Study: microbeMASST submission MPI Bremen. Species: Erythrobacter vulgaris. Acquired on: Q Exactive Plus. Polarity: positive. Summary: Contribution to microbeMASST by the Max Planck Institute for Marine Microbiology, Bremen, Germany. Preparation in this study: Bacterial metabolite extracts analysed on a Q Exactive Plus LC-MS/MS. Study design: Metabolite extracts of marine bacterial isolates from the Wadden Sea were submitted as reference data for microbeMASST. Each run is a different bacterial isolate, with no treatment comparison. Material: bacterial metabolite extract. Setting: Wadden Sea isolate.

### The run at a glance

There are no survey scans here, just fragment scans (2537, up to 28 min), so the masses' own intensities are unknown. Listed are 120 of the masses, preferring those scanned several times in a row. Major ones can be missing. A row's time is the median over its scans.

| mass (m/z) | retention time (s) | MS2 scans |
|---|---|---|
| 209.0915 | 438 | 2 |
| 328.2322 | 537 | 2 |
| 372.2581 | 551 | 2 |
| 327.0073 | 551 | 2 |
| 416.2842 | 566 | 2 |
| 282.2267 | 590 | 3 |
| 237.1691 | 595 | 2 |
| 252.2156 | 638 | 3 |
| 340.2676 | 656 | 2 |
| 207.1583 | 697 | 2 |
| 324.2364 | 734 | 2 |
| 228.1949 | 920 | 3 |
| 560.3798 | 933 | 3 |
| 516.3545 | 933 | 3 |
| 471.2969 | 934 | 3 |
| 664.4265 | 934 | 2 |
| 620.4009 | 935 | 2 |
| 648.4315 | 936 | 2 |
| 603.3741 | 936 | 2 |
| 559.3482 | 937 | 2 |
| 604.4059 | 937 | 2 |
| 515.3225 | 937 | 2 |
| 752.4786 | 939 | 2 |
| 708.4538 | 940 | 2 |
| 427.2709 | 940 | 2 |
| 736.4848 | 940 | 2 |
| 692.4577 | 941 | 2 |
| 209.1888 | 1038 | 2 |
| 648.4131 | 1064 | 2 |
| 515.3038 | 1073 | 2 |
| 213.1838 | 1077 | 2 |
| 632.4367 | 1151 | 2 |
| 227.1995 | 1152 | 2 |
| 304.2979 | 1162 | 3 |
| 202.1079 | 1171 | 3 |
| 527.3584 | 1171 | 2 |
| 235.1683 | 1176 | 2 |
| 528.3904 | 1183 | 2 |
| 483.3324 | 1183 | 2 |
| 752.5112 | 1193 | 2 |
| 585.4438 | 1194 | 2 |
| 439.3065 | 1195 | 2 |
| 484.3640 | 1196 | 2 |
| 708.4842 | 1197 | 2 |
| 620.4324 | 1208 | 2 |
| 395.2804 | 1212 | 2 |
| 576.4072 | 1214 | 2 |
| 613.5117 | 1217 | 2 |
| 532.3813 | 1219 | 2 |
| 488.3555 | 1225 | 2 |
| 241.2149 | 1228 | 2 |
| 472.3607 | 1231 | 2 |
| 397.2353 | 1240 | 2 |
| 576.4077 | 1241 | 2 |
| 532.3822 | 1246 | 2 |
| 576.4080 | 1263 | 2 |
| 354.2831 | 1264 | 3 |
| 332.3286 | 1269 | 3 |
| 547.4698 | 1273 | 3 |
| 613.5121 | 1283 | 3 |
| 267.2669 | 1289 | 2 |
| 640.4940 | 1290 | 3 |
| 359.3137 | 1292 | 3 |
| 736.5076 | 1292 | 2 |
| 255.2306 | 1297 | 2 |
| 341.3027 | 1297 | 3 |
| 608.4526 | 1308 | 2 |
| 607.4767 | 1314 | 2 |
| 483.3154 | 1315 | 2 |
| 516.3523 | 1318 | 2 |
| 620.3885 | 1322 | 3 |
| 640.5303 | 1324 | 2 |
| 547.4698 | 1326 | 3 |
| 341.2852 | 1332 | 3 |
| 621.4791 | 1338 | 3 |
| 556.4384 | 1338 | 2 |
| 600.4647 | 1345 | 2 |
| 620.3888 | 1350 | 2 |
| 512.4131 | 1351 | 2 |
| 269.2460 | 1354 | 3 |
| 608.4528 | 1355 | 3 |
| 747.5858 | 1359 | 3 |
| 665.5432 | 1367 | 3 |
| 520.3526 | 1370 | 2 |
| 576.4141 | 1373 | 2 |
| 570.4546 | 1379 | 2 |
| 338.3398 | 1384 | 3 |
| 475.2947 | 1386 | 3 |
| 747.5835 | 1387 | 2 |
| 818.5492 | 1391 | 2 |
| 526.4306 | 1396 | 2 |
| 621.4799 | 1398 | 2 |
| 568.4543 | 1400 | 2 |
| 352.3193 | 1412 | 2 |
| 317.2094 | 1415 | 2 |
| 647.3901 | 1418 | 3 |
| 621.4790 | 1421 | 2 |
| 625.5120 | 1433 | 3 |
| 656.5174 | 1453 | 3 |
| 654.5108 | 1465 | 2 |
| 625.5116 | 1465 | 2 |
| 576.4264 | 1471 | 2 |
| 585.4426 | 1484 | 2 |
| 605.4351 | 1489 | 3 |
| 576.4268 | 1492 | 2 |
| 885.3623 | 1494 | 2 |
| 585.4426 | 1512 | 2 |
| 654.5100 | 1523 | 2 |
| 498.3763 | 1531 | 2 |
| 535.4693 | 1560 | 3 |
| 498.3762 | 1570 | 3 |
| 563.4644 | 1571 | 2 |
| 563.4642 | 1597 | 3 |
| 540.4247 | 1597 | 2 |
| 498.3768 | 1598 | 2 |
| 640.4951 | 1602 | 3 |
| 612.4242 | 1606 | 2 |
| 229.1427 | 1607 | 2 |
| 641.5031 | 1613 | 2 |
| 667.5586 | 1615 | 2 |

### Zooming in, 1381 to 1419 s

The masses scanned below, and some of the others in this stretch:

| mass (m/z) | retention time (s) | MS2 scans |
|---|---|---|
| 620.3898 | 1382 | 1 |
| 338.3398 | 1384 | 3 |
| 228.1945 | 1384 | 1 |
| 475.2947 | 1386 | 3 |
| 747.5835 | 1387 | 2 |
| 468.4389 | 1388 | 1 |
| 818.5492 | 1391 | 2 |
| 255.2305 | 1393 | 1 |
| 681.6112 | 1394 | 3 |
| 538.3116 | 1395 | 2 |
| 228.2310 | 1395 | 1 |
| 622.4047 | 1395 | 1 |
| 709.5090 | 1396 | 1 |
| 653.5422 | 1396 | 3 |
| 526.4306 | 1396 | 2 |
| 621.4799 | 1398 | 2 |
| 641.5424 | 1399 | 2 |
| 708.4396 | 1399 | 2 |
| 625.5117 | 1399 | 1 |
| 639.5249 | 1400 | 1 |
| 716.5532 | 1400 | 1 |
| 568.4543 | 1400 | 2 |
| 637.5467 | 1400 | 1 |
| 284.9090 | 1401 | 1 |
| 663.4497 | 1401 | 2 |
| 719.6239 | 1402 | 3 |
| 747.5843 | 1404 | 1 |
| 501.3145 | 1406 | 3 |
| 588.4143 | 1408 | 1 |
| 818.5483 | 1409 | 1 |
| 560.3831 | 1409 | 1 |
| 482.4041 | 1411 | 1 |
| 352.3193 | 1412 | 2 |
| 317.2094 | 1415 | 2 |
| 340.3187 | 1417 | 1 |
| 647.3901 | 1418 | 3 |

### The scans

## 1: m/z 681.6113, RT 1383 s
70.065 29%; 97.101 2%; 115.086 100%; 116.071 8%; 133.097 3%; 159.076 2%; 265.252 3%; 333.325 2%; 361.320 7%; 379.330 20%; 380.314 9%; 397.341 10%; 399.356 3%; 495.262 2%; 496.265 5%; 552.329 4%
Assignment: Ion C41H81N2O5+, likely [M+H]+ of C41H80N2O5; structure open.
Peak assignments: 70.065: C4H8N+ | 115.086: C5H11N2O+ | 116.071: C5H10NO2+ | 361.320: C23H41N2O+ | 379.330: C23H43N2O2+ | 380.314: C23H42NO3+ | 397.341: C23H45N2O3+
Possible structures for C41H80N2O5 [M+H]+ (probability): CCCCCCCCCCCCCCCCCC(=O)OC(CCCCCCCCCCCCCCC)CC(=O)NC(CCCN)C(=O)O, p=0.43 | CCCCCCCCCCCCCCCCCC(=O)OC(CCCCCCCCC)CCCCCCCC(=O)NC(CCCN)C(=O)O, p=0.06 | other, p=0.51

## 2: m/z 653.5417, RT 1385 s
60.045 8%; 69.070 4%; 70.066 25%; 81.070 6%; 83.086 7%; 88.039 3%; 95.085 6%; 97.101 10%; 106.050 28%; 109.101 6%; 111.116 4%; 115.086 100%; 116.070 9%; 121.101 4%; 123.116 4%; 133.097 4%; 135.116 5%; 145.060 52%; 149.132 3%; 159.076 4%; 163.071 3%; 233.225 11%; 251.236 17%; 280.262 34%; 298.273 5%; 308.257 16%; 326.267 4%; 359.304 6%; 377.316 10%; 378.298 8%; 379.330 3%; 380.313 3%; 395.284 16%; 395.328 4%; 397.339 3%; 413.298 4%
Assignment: Ion C38H73N2O6+, likely [M+H]+ of C38H72N2O6; structure open.
Peak assignments: 60.045: C2H6NO+ | 70.066: C4H8N+ | 81.070: C6H9+ | 83.086: C6H11+ | 95.085: C7H11+ | 97.101: C7H13+ | 106.050: C3H8NO3+ | 109.101: C8H13+ | 111.116: C8H15+ | 115.086: C5H11N2O+ | 116.070: C5H10NO2+ | 121.101: C9H13+ | 123.116: C9H15+ | 135.116: C10H15+ | 145.060: C5H9N2O3+ | 233.225: C17H29+ | 251.236: C17H31O+ | 280.262: C18H34NO+ | 298.273: C18H36NO2+ | 308.257: C19H34NO2+ | 326.267: C19H36NO3+ | 359.304: C23H39N2O+ | 377.316: C23H41N2O2+ | 378.298: C23H40NO3+

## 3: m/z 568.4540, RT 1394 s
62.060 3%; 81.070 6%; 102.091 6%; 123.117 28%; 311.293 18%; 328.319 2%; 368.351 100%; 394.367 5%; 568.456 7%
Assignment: Composition C33H62NO6+; not identified further. Likely class: Fatty Acyls.
Peak assignments: 81.070: C6H9+ | 102.091: C5H12NO+ | 123.117: C9H15+ | 311.293: C20H39O2+ | 368.351: C23H46NO2+ | 394.367: C25H48NO2+ | 568.456: C33H62NO6+ (precursor)

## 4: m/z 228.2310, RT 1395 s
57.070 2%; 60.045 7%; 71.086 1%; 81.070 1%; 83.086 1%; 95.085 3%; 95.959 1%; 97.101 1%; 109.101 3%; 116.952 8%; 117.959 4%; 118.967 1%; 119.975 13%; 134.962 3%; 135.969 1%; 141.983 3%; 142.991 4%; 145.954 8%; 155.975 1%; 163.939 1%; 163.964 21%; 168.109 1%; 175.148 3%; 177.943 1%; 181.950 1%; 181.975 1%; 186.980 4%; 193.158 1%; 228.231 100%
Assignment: Composition C14H30NO+; not identified further.

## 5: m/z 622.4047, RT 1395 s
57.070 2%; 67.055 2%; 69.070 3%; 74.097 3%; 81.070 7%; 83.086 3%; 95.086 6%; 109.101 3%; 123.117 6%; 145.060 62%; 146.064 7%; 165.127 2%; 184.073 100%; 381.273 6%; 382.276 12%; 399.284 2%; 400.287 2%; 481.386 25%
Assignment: Composition C31H61NO9P+; not identified further. Likely class: Glycerophospholipids.
Peak assignments: 81.070: C6H9+ | 95.086: C7H11+ | 123.117: C9H15+ | 184.073: C5H15NO4P+ | 481.386: C29H53O5+

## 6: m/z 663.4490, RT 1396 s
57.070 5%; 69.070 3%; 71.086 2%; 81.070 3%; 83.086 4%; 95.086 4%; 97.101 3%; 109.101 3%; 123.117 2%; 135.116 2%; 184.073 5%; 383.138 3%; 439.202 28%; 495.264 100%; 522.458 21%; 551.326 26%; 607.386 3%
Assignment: Level 3: C42H63O4P | [M+H]+ | Tris(2,4-di-tert-butylphenyl)phosphate or isomer | CC(C)(C)c1ccc(OP(=O)(Oc2ccc(C(C)(C)C)cc2C(C)(C)C)Oc2ccc(C(C)(C)C)cc2C(C)(C)C)c(C(C)(C)C)c1. Belongs to Organic acids and derivatives / Organic phosphoric acids and derivatives.
Peak assignments: 439.202: C26H32O4P+ | 495.264: C30H40O4P+ | 551.326: C34H48O4P+

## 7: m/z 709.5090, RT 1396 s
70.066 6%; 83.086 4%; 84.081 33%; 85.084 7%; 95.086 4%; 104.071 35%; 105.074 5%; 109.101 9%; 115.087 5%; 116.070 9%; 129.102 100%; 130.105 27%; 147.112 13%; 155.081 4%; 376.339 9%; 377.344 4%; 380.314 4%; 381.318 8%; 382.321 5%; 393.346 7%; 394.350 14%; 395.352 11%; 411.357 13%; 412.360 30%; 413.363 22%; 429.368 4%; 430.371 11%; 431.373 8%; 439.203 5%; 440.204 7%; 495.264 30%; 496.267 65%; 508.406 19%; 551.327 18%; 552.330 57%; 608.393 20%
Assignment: Fragments with one fitting formula: 147.112 C6H15N2O2+, 129.102 C6H13N2O+, 116.070 C5H10NO2+, 109.101 C8H13+, 104.071 C4H10NO2+, 84.081 C5H10N+, 70.066 C4H8N+. Commonly read as 84.081 (lysine or pipecolate immonium), though other structures fit.

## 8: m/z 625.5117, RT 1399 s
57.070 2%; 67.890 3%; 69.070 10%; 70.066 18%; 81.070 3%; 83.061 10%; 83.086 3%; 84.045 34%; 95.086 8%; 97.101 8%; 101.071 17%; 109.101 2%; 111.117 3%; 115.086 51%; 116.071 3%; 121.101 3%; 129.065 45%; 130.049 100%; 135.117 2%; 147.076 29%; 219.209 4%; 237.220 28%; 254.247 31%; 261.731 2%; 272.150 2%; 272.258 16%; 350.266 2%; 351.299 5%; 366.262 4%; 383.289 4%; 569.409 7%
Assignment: Ion C36H69N2O6+, likely [M+H]+ of C36H68N2O6; structure open. Likely class: Carboxylic acids and derivatives.
Peak assignments: 69.070: C5H9+ | 70.066: C4H8N+ | 83.061: C4H7N2+ | 84.045: C4H6NO+ | 95.086: C7H11+ | 97.101: C7H13+ | 101.071: C4H9N2O+ | 115.086: C5H11N2O+ | 129.065: C5H9N2O2+ | 130.049: C5H8NO3+ | 147.076: C5H11N2O3+ | 219.209: C16H27+ | 237.220: C16H29O+ | 254.247: C16H32NO+ | 272.258: C16H34NO2+ | 351.299: C21H39N2O2+
Possible structures for C36H68N2O6 [M+H]+ (probability): CC(C)CCCCCCCCCCCC(=O)OC(CCCCCCCCCCC(C)C)CC(=O)NC(CCC(N)=O)C(=O)O (in silico), p=0.11 | CCCCCCCCCCCCCC(CC(=O)NC(CCC(N)=O)C(=O)O)OC(=O)CCCCCCCCCCCC(C)C (in silico), p=0.04 | other, p=0.85

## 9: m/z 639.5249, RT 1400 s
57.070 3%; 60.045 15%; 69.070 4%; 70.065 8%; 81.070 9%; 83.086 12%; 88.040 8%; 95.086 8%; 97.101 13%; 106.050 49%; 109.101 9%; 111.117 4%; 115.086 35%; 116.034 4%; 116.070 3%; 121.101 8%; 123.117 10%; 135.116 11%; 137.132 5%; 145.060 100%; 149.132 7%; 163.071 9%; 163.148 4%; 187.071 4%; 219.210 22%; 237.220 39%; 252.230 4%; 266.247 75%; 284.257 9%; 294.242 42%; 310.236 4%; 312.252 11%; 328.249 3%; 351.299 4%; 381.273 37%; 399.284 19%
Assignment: Ion C37H71N2O6+, likely [M+H]+ of C37H70N2O6; structure open. Likely class: Carboxylic acids and derivatives. This scan alone may not settle the call.
Peak assignments: 60.045: C2H6NO+ | 69.070: C5H9+ | 70.065: C4H8N+ | 81.070: C6H9+ | 83.086: C6H11+ | 88.040: C3H6NO2+ | 95.086: C7H11+ | 97.101: C7H13+ | 106.050: C3H8NO3+ | 109.101: C8H13+ | 115.086: C5H11N2O+ | 121.101: C9H13+ | 123.117: C9H15+ | 135.116: C10H15+ | 137.132: C10H17+ | 145.060: C5H9N2O3+ | 149.132: C11H17+ | 163.071: C5H11N2O4+ | 163.148: C12H19+ | 219.210: C16H27+ | 237.220: C16H29O+ | 266.247: C17H32NO+ | 284.257: C17H34NO2+ | 294.242: C18H32NO2+ | 312.252: C18H34NO3+ | 351.299: C21H39N2O2+ | 381.273: C21H37N2O4+ | 399.284: C21H39N2O5+

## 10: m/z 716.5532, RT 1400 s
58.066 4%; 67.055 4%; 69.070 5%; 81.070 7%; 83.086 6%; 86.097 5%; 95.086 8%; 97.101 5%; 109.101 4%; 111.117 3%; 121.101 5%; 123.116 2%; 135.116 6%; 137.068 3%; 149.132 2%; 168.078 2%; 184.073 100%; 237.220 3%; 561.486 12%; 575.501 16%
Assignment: Level 3: PC O-32:2 | C40H78NO7P | [M+H]+. Only the total of carbons and double bonds is known.
Peak assignments: 58.066: C3H8N+ | 69.070: C5H9+ | 81.070: C6H9+ | 83.086: C6H11+ | 86.097: C5H12N+ | 95.086: C7H11+ | 97.101: C7H13+ | 109.101: C8H13+ | 121.101: C9H13+ | 135.116: C10H15+ | 184.073: C5H15NO4P+ | 561.486: C36H65O4+ | 575.501: C37H67O4+

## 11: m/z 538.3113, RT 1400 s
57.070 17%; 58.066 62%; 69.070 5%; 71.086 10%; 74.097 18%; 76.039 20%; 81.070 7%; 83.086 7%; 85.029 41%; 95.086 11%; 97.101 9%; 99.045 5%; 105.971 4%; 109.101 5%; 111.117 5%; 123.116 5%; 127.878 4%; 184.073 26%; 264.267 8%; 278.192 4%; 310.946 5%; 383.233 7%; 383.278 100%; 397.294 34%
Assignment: Ion formula probably C25H49NO9P+. Likely class: Glycerophospholipids.
Peak assignments: 57.070: C4H9+ | 58.066: C3H8N+ | 69.070: C5H9+ | 71.086: C5H11+ | 74.097: C4H12N+ | 76.039: C2H6NO2+ | 81.070: C6H9+ | 83.086: C6H11+ | 85.029: C4H5O2+ | 95.086: C7H11+ | 97.101: C7H13+ | 99.045: C5H7O2+ | 109.101: C8H13+ | 111.117: C8H15+ | 123.116: C9H15+ | 184.073: C5H15NO4P+ | 383.278: C22H39O5+ | 397.294: C23H41O5+

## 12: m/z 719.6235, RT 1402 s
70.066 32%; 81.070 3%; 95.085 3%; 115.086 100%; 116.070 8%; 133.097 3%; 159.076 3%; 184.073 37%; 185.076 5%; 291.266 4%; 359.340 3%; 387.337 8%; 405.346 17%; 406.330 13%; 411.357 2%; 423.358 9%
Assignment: Fragments with one fitting formula: 116.070 C5H10NO2+, 115.086 C5H11N2O+, 70.066 C4H8N+. Commonly read as 70.066 (proline immonium), though other structures fit.

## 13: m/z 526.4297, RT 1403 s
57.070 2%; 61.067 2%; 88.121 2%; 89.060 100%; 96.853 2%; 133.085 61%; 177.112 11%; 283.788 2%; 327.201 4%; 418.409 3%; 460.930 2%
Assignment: Ion C27H60NO8+, likely [M+NH4]+ of C27H56O8; structure open. Likely class: Organooxygen compounds.
Possible structures for C27H56O8 [M+NH4]+ (probability): CCCCCCCCCCCCCOCCOCCOCCOCCOCCOCCOCCO, p=0.19 | CCCCCCCCCCCC(C)OCCOCCOCCOCCOCCOCCOCCO (in silico), p=0.10 | other, p=0.71

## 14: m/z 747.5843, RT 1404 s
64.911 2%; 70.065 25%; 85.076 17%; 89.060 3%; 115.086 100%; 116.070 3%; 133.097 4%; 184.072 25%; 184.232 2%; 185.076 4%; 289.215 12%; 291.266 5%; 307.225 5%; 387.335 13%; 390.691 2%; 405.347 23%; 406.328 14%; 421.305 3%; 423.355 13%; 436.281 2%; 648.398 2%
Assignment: Ion formula probably C44H79N2O7+.
Peak assignments: 70.065: C4H8N+ | 85.076: C4H9N2+ | 115.086: C5H11N2O+ | 289.215: C19H29O2+ | 405.347: C25H45N2O2+

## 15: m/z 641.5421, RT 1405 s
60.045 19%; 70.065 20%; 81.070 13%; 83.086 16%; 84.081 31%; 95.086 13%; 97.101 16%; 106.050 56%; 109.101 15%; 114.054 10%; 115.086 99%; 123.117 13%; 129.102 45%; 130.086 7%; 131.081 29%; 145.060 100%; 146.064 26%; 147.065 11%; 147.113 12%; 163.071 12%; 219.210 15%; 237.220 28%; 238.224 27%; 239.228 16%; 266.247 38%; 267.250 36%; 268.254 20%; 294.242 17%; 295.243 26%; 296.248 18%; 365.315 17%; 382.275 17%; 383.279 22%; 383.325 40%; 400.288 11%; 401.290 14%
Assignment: Ion C37H73N2O6+, likely [M+H]+ of C37H72N2O6; structure open. Likely class: Carboxylic acids and derivatives.
Peak assignments: 60.045: C2H6NO+ | 70.065: C4H8N+ | 81.070: C6H9+ | 83.086: C6H11+ | 84.081: C5H10N+ | 95.086: C7H11+ | 97.101: C7H13+ | 106.050: C3H8NO3+ | 109.101: C8H13+ | 114.054: C5H8NO2+ | 115.086: C5H11N2O+ | 123.117: C9H15+ | 129.102: C6H13N2O+ | 130.086: C6H12NO2+ | 131.081: C5H11N2O2+ | 145.060: C5H9N2O3+ | 147.113: C6H15N2O2+ | 163.071: C5H11N2O4+ | 219.210: C16H27+ | 237.220: C16H29O+ | 266.247: C17H32NO+ | 294.242: C18H32NO2+ | 365.315: C22H41N2O2+ | 383.279: C22H39O5+ | 383.325: C22H43N2O3+ | 401.290: C22H41O6+

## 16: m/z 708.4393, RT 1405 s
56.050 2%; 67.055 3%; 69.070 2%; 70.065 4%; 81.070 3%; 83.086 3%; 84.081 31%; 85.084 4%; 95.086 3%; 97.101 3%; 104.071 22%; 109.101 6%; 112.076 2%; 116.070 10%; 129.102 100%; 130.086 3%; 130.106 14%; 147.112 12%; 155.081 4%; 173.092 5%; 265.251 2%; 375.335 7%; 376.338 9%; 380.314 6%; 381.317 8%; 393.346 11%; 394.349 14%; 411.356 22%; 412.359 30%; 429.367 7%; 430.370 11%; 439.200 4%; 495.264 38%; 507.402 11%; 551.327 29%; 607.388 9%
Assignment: Fragments with one fitting formula: 147.112 C6H15N2O2+, 129.102 C6H13N2O+, 116.070 C5H10NO2+, 109.101 C8H13+, 104.071 C4H10NO2+, 84.081 C5H10N+. Commonly read as 84.081 (lysine or pipecolate immonium), though other structures fit.

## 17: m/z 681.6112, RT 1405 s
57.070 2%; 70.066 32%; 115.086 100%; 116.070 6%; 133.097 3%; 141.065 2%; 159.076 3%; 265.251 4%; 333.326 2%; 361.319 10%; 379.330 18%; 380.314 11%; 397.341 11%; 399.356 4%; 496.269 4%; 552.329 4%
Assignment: Ion C41H81N2O5+, likely [M+H]+ of C41H80N2O5; structure open. Likely class: Carboxylic acids and derivatives.
Peak assignments: 70.066: C4H8N+ | 115.086: C5H11N2O+ | 116.070: C5H10NO2+ | 379.330: C23H43N2O2+ | 380.314: C23H42NO3+ | 397.341: C23H45N2O3+
Possible structures for C41H80N2O5 [M+H]+ (probability): CCCCCCCCCCCCCCCCCC(=O)OC(CCCCCCCCCCCCCCC)CC(=O)NC(CCCN)C(=O)O, p=0.43 | CCCCCCCCCCCCCCCCCC(=O)OC(CCCCCCCCC)CCCCCCCC(=O)NC(CCCN)C(=O)O, p=0.06 | other, p=0.51

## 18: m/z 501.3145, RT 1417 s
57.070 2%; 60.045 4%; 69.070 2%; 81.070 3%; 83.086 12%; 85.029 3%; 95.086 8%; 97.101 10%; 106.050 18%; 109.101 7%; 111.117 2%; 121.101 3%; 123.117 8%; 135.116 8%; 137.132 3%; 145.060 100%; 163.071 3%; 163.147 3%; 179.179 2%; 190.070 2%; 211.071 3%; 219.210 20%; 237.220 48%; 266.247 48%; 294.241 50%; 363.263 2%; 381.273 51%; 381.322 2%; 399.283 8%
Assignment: Ion C25H45N2O8+, likely [M+H]+ of C25H44N2O8; structure open.
Peak assignments: 83.086: C6H11+ | 95.086: C7H11+ | 97.101: C7H13+ | 106.050: C3H8NO3+ | 109.101: C8H13+ | 123.117: C9H15+ | 135.116: C10H15+ | 145.060: C5H9N2O3+ | 219.210: C16H27+ | 237.220: C16H29O+ | 266.247: C17H32NO+ | 294.241: C18H32NO2+ | 381.273: C21H37N2O4+

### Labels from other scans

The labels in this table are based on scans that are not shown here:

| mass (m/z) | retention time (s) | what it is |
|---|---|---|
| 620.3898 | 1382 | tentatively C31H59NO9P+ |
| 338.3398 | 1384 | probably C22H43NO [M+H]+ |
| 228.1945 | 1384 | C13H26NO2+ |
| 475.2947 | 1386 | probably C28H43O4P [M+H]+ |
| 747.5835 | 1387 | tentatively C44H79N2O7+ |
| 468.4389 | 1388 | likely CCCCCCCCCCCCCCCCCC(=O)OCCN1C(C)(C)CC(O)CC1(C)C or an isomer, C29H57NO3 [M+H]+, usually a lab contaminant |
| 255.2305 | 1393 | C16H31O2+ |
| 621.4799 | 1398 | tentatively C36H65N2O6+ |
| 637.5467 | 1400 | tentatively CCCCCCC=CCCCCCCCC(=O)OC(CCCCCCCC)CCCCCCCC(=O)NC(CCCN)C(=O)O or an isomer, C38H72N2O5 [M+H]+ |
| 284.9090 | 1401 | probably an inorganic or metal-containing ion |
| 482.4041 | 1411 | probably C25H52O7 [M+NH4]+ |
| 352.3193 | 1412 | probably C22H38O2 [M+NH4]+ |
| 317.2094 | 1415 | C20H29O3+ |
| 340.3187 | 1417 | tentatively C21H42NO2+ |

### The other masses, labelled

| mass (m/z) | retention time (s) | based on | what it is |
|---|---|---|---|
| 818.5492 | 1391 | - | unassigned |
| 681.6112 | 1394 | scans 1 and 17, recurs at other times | probably C41H80N2O5 [M+H]+ (perhaps background, or a peak's tail) |
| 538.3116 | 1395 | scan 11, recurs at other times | tentatively C25H49NO9P+ (perhaps background, or a peak's tail) |
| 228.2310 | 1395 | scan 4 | probably C14H30NO+ |
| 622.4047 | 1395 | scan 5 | C31H61NO9P+ |
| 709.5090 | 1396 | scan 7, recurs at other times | unassigned (perhaps background, or a peak's tail) |
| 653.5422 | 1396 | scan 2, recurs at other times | probably C38H72N2O6 [M+H]+ (perhaps background, or a peak's tail) |
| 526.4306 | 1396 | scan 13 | probably C27H56O8 [M+NH4]+ |
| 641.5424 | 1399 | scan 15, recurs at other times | probably C37H72N2O6 [M+H]+ (perhaps background, or a peak's tail) |
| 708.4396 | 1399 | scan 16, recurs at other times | unassigned (perhaps background, or a peak's tail) |
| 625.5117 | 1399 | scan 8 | probably C36H68N2O6 [M+H]+ |
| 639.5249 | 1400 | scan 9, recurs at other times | probably C37H70N2O6 [M+H]+ (perhaps background, or a peak's tail) |
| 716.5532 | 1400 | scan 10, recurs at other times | PC O-32:2, C40H78NO7P [M+H]+ (perhaps background, or a peak's tail) |
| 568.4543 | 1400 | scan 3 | C33H62NO6+ |
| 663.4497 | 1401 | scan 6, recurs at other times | tentatively Tris(2,4-di-tert-butylphenyl)phosphate or an isomer, C42H63O4P [M+H]+, usually a lab contaminant (perhaps background, or a peak's tail) |
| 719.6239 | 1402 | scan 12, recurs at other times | unassigned (perhaps background, or a peak's tail) |
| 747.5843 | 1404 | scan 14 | tentatively C44H79N2O7+ |
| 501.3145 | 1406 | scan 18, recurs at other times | probably C25H44N2O8 [M+H]+ (perhaps background, or a peak's tail) |
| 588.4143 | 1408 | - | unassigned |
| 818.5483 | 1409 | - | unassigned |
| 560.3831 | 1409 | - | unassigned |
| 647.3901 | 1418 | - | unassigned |